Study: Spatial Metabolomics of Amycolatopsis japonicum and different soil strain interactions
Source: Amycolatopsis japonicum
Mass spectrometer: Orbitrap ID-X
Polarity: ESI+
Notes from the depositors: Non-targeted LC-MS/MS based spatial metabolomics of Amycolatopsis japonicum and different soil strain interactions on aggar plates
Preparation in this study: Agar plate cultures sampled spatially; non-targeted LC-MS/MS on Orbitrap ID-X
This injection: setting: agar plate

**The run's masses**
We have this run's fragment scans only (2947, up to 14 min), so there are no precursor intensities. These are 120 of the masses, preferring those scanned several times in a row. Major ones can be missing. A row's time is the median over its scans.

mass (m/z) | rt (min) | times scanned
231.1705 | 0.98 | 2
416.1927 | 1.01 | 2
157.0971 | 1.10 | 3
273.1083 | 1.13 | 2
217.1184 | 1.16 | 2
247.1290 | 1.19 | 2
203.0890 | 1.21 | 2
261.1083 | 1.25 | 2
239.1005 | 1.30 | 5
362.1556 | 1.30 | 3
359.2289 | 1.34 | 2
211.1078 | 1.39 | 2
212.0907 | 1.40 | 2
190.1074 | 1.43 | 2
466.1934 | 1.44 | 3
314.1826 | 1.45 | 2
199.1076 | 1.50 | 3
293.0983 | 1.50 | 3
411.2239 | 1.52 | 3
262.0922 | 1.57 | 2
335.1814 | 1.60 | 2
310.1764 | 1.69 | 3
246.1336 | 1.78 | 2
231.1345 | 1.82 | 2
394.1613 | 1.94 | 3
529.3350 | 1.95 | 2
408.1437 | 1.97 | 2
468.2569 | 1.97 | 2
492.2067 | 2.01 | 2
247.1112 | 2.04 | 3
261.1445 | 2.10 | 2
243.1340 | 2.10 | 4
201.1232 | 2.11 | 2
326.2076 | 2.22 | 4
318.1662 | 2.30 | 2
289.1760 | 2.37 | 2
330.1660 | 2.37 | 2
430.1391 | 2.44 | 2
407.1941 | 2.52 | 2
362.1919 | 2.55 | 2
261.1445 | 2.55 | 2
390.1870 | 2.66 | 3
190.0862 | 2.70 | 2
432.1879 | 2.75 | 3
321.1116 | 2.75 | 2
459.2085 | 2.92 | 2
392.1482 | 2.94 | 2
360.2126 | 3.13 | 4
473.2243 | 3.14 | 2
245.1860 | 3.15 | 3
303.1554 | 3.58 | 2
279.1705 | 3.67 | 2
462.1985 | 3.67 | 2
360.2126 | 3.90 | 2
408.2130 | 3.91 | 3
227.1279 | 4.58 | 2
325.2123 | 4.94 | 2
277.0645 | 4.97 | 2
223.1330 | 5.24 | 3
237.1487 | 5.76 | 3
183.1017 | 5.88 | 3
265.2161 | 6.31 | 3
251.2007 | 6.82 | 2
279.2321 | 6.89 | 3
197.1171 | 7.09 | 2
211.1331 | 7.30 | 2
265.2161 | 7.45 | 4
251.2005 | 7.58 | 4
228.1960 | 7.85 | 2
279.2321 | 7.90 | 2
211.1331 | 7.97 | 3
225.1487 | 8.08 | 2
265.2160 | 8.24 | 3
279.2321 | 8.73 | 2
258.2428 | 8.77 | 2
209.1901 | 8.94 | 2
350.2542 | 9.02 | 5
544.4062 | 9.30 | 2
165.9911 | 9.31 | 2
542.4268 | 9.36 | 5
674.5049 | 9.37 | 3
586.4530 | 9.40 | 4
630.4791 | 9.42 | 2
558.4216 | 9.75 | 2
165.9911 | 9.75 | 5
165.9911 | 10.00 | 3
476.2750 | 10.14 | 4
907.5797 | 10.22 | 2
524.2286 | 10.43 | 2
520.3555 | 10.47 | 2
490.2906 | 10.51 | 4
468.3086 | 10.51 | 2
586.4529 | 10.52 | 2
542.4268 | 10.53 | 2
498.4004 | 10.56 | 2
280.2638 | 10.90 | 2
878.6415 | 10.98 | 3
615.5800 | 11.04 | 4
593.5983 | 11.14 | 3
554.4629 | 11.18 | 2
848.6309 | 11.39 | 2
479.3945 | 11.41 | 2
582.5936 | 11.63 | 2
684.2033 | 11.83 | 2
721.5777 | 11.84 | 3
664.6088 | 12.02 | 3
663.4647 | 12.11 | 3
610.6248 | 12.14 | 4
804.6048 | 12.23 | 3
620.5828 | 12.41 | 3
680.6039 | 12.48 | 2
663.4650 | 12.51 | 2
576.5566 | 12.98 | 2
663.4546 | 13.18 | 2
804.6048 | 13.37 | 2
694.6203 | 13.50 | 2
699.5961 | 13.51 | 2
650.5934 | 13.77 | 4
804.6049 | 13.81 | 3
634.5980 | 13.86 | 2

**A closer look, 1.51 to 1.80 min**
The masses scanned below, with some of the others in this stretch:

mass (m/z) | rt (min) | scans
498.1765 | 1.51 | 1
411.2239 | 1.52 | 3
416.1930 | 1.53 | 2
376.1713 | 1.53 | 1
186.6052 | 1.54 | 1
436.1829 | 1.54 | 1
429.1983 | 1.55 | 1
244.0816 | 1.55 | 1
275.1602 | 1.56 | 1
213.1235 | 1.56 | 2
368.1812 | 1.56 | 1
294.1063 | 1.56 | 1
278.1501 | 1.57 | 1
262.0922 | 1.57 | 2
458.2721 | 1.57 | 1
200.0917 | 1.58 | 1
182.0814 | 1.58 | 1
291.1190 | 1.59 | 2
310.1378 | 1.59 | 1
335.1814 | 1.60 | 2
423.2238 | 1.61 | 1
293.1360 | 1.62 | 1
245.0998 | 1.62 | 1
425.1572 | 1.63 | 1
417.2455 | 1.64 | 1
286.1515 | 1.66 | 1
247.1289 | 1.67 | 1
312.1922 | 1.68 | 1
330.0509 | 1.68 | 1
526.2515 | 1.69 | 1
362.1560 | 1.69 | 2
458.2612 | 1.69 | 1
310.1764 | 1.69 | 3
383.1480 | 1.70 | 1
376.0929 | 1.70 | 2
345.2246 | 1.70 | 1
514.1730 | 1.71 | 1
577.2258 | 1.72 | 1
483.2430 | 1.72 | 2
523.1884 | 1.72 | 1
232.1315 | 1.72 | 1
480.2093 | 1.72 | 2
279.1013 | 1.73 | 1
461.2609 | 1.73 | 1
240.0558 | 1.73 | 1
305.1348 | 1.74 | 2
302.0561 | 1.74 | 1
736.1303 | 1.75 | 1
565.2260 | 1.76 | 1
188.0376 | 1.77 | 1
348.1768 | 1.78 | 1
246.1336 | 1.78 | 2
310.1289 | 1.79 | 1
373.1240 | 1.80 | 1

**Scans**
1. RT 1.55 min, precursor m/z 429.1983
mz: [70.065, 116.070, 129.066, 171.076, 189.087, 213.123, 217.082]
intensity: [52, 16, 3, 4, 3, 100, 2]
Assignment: Ion C18H29N4O8+, likely [M+H]+ of C18H28N4O8; structure open. Likely class: Polypeptides.
Annotated peaks: 70.065 C4H8N+; 116.070 C5H10NO2+; 213.123 C10H17N2O3+
Candidates for C18H28N4O8 [M+H]+, with the chance of each: CC(O)C(N)C(=O)NC(CC(=O)O)C(=O)N1CCCC1C(=O)N1CCCC1C(=O)O (in silico): 0.15; CC(O)C(NC(=O)C(N)CC(=O)O)C(=O)N1CCCC1C(=O)N1CCCC1C(=O)O (in silico): 0.04; other: 0.81

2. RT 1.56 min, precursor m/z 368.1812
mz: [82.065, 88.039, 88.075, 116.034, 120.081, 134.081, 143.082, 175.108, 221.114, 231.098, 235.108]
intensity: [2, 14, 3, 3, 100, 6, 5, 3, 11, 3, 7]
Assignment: Ion C17H26N3O6+, likely [M+H]+ of C17H25N3O6; structure open. Likely class: Carboxylic acids and derivatives.
Annotated peaks: 88.039 C3H6NO2+; 120.081 C8H10N+; 134.081 C5H12NO3+; 143.082 C6H11N2O2+; 221.114 C8H17N2O5+; 235.108 C12H15N2O3+

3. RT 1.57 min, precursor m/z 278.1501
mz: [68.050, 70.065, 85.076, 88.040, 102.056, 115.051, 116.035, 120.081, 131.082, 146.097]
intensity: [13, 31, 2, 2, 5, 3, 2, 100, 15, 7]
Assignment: Ion C14H20N3O3+, likely [M+H]+ of C14H19N3O3; structure open. Likely class: Carboxylic acids and derivatives.
Annotated peaks: 68.050 C4H6N+; 70.065 C4H8N+; 102.056 C4H8NO2+; 120.081 C8H10N+

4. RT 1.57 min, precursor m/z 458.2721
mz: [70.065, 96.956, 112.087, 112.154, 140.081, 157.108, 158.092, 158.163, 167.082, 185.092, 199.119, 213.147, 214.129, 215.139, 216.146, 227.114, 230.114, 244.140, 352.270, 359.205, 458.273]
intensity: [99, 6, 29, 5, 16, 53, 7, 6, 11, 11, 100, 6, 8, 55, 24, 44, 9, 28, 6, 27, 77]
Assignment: Ion C19H36N7O6+, likely [M+H]+ of C19H35N7O6; structure open. Likely class: Polypeptides.
Annotated peaks: 70.065 C4H8N+; 112.087 C5H10N3+; 140.081 C6H10N3O+; 157.108 C6H13N4O+; 158.092 C6H12N3O2+; 167.082 C8H11N2O2+; 185.092 C8H13N2O3+; 199.119 C8H15N4O2+; 214.129 C8H16N5O2+; 215.139 C10H19N2O3+; 216.146 C8H18N5O2+; 227.114 C9H15N4O3+; 244.140 C9H18N5O3+; 352.270 C18H34N5O2+; 359.205 C16H29N3O6+•; 458.273 C19H36N7O6+ precursor
Candidates for C19H35N7O6 [M+H]+, with the chance of each: CC(C)C(NC(=O)C1CCCN1C(=O)C(CO)NC(=O)C(N)CCCNC(=N)N)C(=O)O (in silico): 0.11; other: 0.89

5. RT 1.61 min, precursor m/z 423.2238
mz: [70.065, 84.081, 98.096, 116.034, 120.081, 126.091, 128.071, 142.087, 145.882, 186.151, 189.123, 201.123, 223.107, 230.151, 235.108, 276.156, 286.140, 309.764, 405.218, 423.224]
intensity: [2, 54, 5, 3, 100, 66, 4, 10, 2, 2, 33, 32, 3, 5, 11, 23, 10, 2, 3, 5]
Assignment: Ion C20H31N4O6+, likely [M+H]+ of C20H30N4O6; structure open.
Annotated peaks: 84.081 C5H10N+; 98.096 C6H12N+; 120.081 C8H10N+; 126.091 C7H12NO+; 142.087 C7H12NO2+; 189.123 C8H17N2O3+; 201.123 C9H17N2O3+; 286.140 C12H20N3O5+; 423.224 C20H31N4O6+ precursor
Candidates for C20H30N4O6 [M+H]+, with the chance of each: CC(=O)NCCCCC(NC(=O)C(CO)NC(=O)C(N)Cc1ccccc1)C(=O)O (in silico): 0.20; other: 0.80

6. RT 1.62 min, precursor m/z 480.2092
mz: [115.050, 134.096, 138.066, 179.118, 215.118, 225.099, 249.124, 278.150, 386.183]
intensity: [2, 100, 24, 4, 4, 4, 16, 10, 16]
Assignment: Best ion formula, uncertain: C21H30N5O8+. Another ion of the same compound would help confirm this.
Annotated peaks: 134.096 C9H12N+; 138.066 C6H8N3O+; 249.124 C13H17N2O3+; 278.150 C14H20N3O3+

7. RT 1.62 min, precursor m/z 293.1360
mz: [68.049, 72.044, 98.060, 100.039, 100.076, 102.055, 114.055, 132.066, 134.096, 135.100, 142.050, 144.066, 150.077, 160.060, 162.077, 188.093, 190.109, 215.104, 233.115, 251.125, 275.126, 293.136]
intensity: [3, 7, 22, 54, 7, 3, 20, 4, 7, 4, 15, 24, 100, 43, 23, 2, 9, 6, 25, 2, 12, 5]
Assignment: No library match. No confident formula. Neutral losses: H2O to 275.126, C2H4O2 to 233.115. Small ions: 162.077 C7H8N5+, 160.060 C6H10NO4+, 150.077 C6H8N5+, 144.066 C6H10NO3+, 142.050 C6H8NO3+, 134.096 C9H12N+, 114.055 C5H8NO2+, 100.076 C5H10NO+, 100.039 C4H6NO2+, 98.060 C5H8NO+, 72.044 C3H6NO+.

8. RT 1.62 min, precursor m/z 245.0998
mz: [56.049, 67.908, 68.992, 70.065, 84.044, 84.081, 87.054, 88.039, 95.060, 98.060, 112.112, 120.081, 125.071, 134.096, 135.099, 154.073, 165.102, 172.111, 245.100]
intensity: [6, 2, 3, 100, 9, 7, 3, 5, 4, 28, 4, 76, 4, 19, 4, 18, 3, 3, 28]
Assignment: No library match. No confident formula. Small ions: 120.081 C8H10N+, 98.060 C5H8NO+, 84.081 C5H10N+, 84.044 C4H6NO+, 70.065 C4H8N+, 56.049 C3H6N+.

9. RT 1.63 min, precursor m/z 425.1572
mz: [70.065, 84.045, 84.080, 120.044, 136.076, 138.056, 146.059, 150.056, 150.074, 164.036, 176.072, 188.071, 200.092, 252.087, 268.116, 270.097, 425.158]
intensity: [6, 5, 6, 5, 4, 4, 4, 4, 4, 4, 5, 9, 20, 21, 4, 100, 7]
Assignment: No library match. No confident formula. Small ions: 120.044 C7H6NO+, 84.080 C5H10N+, 70.065 C4H8N+.

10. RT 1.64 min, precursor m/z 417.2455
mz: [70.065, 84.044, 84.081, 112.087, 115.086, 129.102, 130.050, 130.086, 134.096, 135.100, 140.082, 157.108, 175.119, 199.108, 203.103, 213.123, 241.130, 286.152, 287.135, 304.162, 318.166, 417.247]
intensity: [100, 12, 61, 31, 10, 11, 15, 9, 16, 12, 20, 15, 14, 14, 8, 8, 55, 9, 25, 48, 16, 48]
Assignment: Ion C17H33N6O6+, likely [M+H]+ of C17H32N6O6; structure open.
Annotated peaks: 70.065 C4H8N+; 84.044 C4H6NO+; 84.081 C5H10N+; 112.087 C5H10N3+; 115.086 C5H11N2O+; 129.102 C6H13N2O+; 130.050 C5H8NO3+; 130.086 C6H12NO2+; 134.096 C9H12N+; 140.082 C6H10N3O+; 157.108 C6H13N4O+; 175.119 C6H15N4O2+; 199.108 C9H15N2O3+; 203.103 C8H15N2O4+; 213.123 C10H17N2O3+; 241.130 C10H17N4O3+; 287.135 C11H19N4O5+; 318.166 C13H24N3O6+ (C4H9N3 lost); 417.247 C17H33N6O6+ precursor

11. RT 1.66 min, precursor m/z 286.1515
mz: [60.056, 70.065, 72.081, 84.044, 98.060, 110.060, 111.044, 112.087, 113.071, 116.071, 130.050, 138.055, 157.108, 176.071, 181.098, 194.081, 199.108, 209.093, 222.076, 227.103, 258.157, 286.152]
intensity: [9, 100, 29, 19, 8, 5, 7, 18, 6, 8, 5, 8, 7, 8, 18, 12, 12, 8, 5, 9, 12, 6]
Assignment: Best ion formula, uncertain: C11H20N5O4+.
Annotated peaks: 70.065 C4H8N+; 72.081 C4H10N+; 84.044 C4H6NO+; 98.060 C5H8NO+; 110.060 C6H8NO+; 111.044 C6H7O2+; 112.087 C5H10N3+; 113.071 C5H9N2O+; 116.071 C5H10NO2+; 130.050 C5H8NO3+; 138.055 C7H8NO2+; 157.108 C6H13N4O+; 181.098 C9H13N2O2+; 199.108 C9H15N2O3+ (C2H5N3O lost); 227.103 C10H15N2O4+ (CH5N3 lost); 258.157 C10H20N5O3+ (CO lost); 286.152 C11H20N5O4+ precursor
Candidates for C11H19N5O4 [M+H]+, with the chance of each: cyclo(L-arginyl-glutamyl), N=C(N)NCCCC1NC(=O)C(CCC(=O)O)NC1=O: 0.13; other: 0.87

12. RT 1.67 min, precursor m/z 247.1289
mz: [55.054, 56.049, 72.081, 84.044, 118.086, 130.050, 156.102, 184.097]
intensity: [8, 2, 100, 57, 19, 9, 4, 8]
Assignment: Likely gamma-glutamylvaline, CC(C)C(NC(=O)CCC(N)C(=O)O)C(=O)O (C10H18N2O5, [M+H]+). Likely class: Carboxylic acids and derivatives.
Annotated peaks: 55.054 C4H7+; 72.081 C4H10N+ valine immonium; 84.044 C4H6NO+; 118.086 C5H12NO2+ from *NC(C(=O)O)C(C)C; 130.050 C5H8NO3+ from *C(=O)CCC(N)C(=O)O; 156.102 C8H14NO2+ (C2H5NO3 lost); 184.097 C9H14NO3+ (CH5NO2 lost)
Candidates for C10H18N2O5 [M+H]+, with the chance of each: gamma-glutamylvaline, CC(C)C(NC(=O)CCC(N)C(=O)O)C(=O)O: 0.71; 2-amino-5-[[(1S)-1-carboxybutyl]amino]-5-oxopentanoic acid, CCCC(NC(=O)CCC(N)C(=O)O)C(=O)O: 0.04; other: 0.25

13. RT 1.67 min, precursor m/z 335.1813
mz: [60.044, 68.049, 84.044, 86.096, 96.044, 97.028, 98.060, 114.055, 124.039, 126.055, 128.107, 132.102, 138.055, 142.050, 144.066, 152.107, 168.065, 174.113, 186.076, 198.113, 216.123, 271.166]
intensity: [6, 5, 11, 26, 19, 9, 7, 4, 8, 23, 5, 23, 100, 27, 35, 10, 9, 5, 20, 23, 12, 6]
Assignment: Best ion formula, uncertain: C14H27N2O7+.
Annotated peaks: 60.044 C2H6NO+; 68.049 C4H6N+; 84.044 C4H6NO+; 86.096 C5H12N+; 96.044 C5H6NO+; 97.028 C5H5O2+; 98.060 C5H8NO+; 114.055 C5H8NO2+; 124.039 C6H6NO2+; 126.055 C6H8NO2+; 128.107 C7H14NO+; 132.102 C6H14NO2+; 138.055 C7H8NO2+; 142.050 C6H8NO3+; 144.066 C6H10NO3+; 152.107 C9H14NO+; 168.065 C8H10NO3+; 174.113 C8H16NO3+; 186.076 C8H12NO4+; 198.113 C10H16NO3+; 216.123 C10H18NO4+

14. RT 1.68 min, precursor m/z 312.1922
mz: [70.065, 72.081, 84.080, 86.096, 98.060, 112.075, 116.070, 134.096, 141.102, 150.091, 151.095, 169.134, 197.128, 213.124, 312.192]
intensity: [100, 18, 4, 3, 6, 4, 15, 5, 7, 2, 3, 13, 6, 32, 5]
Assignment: Tentatively Pro-Val-Pro, CC(C)C(NC(=O)C1CCCN1)C(=O)N1CCCC1C(=O)O or a related isomer (C15H25N3O4, [M+H]+). Likely class: Carboxylic acids and derivatives.
Annotated peaks: 70.065 C4H8N+; 72.081 C4H10N+; 84.080 C5H10N+; 98.060 C5H8NO+; 116.070 C5H10NO2+; 134.096 C9H12N+; 141.102 C7H13N2O+; 169.134 C9H17N2O+; 197.128 C10H17N2O2+; 213.124 C10H17N2O3+ (C5H9NO lost); 312.192 C15H26N3O4+ precursor

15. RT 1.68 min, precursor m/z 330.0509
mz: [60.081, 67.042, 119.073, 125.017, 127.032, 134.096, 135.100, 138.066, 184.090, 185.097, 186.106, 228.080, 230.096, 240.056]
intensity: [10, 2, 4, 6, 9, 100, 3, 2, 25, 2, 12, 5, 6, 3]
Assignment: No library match. No confident formula. Small ions: 60.081 C3H10N+.

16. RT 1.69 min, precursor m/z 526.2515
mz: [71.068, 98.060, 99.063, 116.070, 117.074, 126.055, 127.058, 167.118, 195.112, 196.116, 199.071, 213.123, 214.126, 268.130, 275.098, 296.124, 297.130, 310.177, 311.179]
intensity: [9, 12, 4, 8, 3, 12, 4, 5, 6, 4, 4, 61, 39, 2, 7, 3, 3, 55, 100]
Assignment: Ion C23H36N5O9+, likely [M+H]+ of C23H35N5O9; structure open. Likely class: Polypeptides. This scan alone may not settle the call.
Annotated peaks: 98.060 C5H8NO+; 116.070 C5H10NO2+; 126.055 C6H8NO2+; 167.118 C9H15N2O+; 195.112 C10H15N2O2+; 199.071 C8H11N2O4+; 213.123 C10H17N2O3+; 275.098 C9H15N4O6+; 310.177 C15H24N3O4+
Candidates for C23H35N5O9 [M+H]+, with the chance of each: CC(O)C(NC(=O)C(N)CC(=O)O)C(=O)N1CCCC1C(=O)N1CCCC1C(=O)N1CCCC1C(=O)O (in silico): 0.06; NC(CCC(=O)O)C(=O)NC(CO)C(=O)N1CCCC1C(=O)N1CCCC1C(=O)N1CCCC1C(=O)O: 0.03; NC(CO)C(=O)NC(CCC(=O)O)C(=O)N1CCCC1C(=O)N1CCCC1C(=O)N1CCCC1C(=O)O (in silico): 0.03; other: 0.88

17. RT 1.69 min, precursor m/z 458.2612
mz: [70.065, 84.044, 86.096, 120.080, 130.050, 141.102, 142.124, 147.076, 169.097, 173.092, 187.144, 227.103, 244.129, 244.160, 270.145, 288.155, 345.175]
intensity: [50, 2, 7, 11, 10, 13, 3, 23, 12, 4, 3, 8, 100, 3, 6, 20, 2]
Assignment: Ion C20H36N5O7+, likely [M+H]+ of C20H35N5O7; structure open. Likely class: Polypeptides.
Annotated peaks: 70.065 C4H8N+; 86.096 C5H12N+; 120.080 C8H10N+; 130.050 C5H8NO3+; 141.102 C7H13N2O+; 147.076 C5H11N2O3+; 169.097 C8H13N2O2+; 227.103 C10H15N2O4+; 244.129 C10H18N3O4+; 270.145 C12H20N3O4+; 288.155 C12H22N3O5+
Candidates for C20H35N5O7 [M+H]+, with the chance of each: CC(C)CC(N)C(=O)NC(C(=O)N1CCCC1C(=O)NC(CCC(N)=O)C(=O)O)C(C)O (in silico): 0.06; CCC(C)C(N)C(=O)NC(C(=O)N1CCCC1C(=O)NC(CCC(N)=O)C(=O)O)C(C)O (in silico): 0.05; other: 0.89

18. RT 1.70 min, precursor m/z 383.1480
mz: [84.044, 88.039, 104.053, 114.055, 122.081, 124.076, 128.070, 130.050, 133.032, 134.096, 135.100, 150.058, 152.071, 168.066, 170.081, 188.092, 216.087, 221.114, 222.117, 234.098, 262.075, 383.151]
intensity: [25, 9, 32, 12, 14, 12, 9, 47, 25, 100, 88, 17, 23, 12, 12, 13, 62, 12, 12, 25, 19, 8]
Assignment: Ion C14H27N2O8S+, likely [M+H]+ of C14H26N2O8S; structure open. Likely class: Carboxylic acids and derivatives.
Annotated peaks: 84.044 C4H6NO+; 88.039 C3H6NO2+; 104.053 C4H10NS+; 114.055 C5H8NO2+; 122.081 C4H12NO3+; 124.076 C7H10NO+; 128.070 C6H10NO2+; 130.050 C5H8NO3+; 133.032 C5H9O2S+; 134.096 C9H12N+; 150.058 C5H12NO2S+; 152.071 C8H10NO2+; 168.066 C8H10NO3+; 170.081 C8H12NO3+; 188.092 C8H14NO4+; 216.087 C9H14NO5+; 221.114 C8H17N2O5+; 234.098 C9H16NO6+; 262.075 C10H16NO5S+; 383.151 C14H27N2O8S+ precursor
Candidates for C14H26N2O8S [M+H]+, with the chance of each: CSCCC(NC(=O)CCC(NCC(O)C(O)CO)C(=O)O)C(=O)O (in silico): 0.19; other: 0.81

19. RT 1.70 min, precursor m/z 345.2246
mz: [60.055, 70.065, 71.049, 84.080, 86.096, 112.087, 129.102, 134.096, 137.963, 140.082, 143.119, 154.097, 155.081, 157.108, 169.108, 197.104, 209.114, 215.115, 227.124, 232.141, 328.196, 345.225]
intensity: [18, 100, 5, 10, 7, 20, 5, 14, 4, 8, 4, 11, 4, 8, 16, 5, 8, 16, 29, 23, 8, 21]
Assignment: Ion C14H29N6O4+, likely [M+H]+ of C14H28N6O4; structure open.
Annotated peaks: 70.065 C4H8N+; 71.049 C4H7O+; 84.080 C5H10N+; 86.096 C5H12N+; 112.087 C5H10N3+; 129.102 C6H13N2O+; 134.096 C9H12N+; 140.082 C6H10N3O+; 154.097 C7H12N3O+; 155.081 C7H11N2O2+; 157.108 C6H13N4O+; 169.108 C7H13N4O+; 197.104 C8H13N4O2+; 227.124 C8H15N6O2+; 232.141 C8H18N5O3+; 345.225 C14H29N6O4+ precursor

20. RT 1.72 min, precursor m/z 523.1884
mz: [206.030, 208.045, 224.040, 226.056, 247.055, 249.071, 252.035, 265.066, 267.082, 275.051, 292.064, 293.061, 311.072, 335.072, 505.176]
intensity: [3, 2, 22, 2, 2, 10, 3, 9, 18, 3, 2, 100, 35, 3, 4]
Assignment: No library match. Tentative formulas, best first: C19H31N4O13+ 0.61. If right, neutral C19H30N4O13, [M+H]+. If C19H31N4O13+: fragment formulas: 311.072 C9H15N2O10+, 293.061 C9H13N2O9+, 267.082 C8H15N2O8+, 265.066 C8H13N2O8+, 249.071 C8H13N2O7+, 224.040 C6H10NO8+.

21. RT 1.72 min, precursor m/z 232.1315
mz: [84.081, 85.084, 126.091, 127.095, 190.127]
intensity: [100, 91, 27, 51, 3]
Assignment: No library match. No confident formula. Small ions: 126.091 C7H12NO+, 84.081 C5H10N+.

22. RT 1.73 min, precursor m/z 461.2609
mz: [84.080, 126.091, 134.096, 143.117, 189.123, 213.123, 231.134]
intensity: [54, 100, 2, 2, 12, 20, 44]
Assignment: Ion formula C20H37N4O8+; adduct and structure open. Likely class: Carboxylic acids and derivatives.
Annotated peaks: 84.080 C5H10N+; 126.091 C7H12NO+; 189.123 C8H17N2O3+; 213.123 C10H17N2O3+; 231.134 C10H19N2O4+

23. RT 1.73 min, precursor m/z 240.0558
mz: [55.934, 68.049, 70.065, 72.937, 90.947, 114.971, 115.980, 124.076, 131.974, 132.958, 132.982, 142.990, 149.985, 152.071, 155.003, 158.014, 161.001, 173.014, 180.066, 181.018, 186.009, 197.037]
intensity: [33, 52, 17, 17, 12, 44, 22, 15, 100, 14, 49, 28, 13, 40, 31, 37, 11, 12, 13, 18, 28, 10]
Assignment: Reads as iron adduct ion (FeC9H16N2O2+).

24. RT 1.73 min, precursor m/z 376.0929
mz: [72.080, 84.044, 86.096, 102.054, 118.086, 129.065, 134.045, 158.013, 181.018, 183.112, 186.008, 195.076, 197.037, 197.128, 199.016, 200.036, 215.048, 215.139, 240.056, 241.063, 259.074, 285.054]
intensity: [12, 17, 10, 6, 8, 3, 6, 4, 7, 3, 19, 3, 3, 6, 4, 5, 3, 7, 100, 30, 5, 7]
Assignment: Reads as iron adduct ion (FeC13H24N2O7+).

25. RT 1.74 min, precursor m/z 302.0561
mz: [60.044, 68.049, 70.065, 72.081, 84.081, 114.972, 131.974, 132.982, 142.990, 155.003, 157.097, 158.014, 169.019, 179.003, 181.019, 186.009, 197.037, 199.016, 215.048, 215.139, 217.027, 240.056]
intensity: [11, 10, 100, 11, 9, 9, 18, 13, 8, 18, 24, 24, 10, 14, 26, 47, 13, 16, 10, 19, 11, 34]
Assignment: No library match. No confident formula. Small ions: 84.081 C5H10N+, 72.081 C4H10N+, 70.065 C4H8N+, 68.049 C4H6N+, 60.044 C2H6NO+.

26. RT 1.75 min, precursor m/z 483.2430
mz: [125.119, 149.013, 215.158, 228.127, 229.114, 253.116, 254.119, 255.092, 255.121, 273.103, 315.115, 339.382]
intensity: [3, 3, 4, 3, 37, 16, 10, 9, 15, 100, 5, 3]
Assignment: Ion formula C20H36N4NaO8+; adduct and structure open. This scan alone may not settle the call.
Annotated peaks: 229.114 C5H17N4O6+; 253.116 C10H18N2NaO4+; 255.092 C18H11N2+; 273.103 C6H17N4O8+

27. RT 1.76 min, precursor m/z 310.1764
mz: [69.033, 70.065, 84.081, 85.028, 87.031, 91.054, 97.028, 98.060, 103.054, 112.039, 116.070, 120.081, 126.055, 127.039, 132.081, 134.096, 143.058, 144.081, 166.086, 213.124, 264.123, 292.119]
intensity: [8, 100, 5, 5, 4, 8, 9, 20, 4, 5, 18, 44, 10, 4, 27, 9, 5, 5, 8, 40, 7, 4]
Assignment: Tentatively Pro-Pro-Pro, O=C(O)C1CCCN1C(=O)C1CCCN1C(=O)C1CCCN1 or a related isomer (C15H23N3O4, [M+H]+).
Annotated peaks: 69.033 C4H5O+; 70.065 C4H8N+; 84.081 C5H10N+; 85.028 C4H5O2+; 91.054 C7H7+; 97.028 C5H5O2+; 98.060 C5H8NO+; 103.054 C8H7+; 112.039 C5H6NO2+; 116.070 C5H10NO2+; 120.081 C8H10N+; 126.055 C6H8NO2+; 132.081 C9H10N+; 134.096 C9H12N+; 144.081 C10H10N+; 166.086 C9H12NO2+; 213.124 C10H17N2O3+ (C5H7NO lost); 264.123 C14H18NO4+ (CH6N2 lost)

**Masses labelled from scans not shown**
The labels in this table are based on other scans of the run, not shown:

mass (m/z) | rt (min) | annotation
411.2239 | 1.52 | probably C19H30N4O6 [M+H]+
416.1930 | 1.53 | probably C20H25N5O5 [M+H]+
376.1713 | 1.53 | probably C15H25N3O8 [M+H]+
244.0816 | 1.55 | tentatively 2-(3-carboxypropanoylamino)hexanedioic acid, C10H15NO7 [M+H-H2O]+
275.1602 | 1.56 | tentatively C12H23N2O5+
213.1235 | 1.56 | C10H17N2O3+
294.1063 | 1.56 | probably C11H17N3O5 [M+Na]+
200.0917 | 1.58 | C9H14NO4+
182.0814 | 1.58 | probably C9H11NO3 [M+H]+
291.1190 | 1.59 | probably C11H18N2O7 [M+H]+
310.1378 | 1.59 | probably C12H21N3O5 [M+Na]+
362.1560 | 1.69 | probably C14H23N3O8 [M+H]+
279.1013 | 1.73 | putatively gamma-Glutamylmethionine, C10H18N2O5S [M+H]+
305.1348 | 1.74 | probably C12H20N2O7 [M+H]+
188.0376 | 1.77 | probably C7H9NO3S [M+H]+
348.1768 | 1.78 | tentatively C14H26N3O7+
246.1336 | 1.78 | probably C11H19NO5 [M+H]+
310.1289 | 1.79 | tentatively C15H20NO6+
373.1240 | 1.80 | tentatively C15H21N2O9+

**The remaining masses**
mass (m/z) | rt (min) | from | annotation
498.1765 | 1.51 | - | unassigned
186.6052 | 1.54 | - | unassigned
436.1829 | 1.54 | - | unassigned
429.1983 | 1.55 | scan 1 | probably C18H28N4O8 [M+H]+
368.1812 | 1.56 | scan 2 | probably C17H25N3O6 [M+H]+
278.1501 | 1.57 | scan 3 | probably C14H19N3O3 [M+H]+
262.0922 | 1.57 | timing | probably [M+H]+ of the molecule that gives 244.0816 (tentatively 2-(3-carboxypropanoylamino)hexanedioic acid)
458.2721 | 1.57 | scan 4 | probably C19H35N7O6 [M+H]+
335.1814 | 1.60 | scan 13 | tentatively C14H27N2O7+
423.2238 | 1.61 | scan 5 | probably C20H30N4O6 [M+H]+
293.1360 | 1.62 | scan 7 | unassigned
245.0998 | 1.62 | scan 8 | unassigned
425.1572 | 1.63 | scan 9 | unassigned
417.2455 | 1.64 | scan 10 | probably C17H32N6O6 [M+H]+
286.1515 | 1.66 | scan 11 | tentatively C11H20N5O4+
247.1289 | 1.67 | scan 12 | likely gamma-glutamylvaline, C10H18N2O5 [M+H]+
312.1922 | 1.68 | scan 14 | tentatively Pro-Val-Pro or an isomer, C15H25N3O4 [M+H]+
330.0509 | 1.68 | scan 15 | unassigned
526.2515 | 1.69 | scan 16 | probably C23H35N5O9 [M+H]+
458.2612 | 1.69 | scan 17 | probably C20H35N5O7 [M+H]+
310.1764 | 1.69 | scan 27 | tentatively Pro-Pro-Pro or an isomer, C15H23N3O4 [M+H]+
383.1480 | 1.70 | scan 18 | probably C14H26N2O8S [M+H]+
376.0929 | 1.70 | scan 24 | probably an iron adduct ion
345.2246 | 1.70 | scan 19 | probably C14H28N6O4 [M+H]+
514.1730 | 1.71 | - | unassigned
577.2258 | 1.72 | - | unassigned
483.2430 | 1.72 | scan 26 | probably C20H36N4NaO8+
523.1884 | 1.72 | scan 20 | unassigned
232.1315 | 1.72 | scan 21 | unassigned
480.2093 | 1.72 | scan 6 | tentatively C21H30N5O8+
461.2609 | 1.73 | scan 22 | C20H37N4O8+
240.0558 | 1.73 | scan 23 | probably an iron adduct ion
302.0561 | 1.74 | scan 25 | unassigned
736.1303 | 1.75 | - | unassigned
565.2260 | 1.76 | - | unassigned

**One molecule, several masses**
- At 1.55 min, 2 masses probably come from one molecule, tentatively 2-(3-carboxypropanoylamino)hexanedioic acid (C10H15NO7): 244.0816 [M+H-H2O]+ and 262.0922 [M+H]+.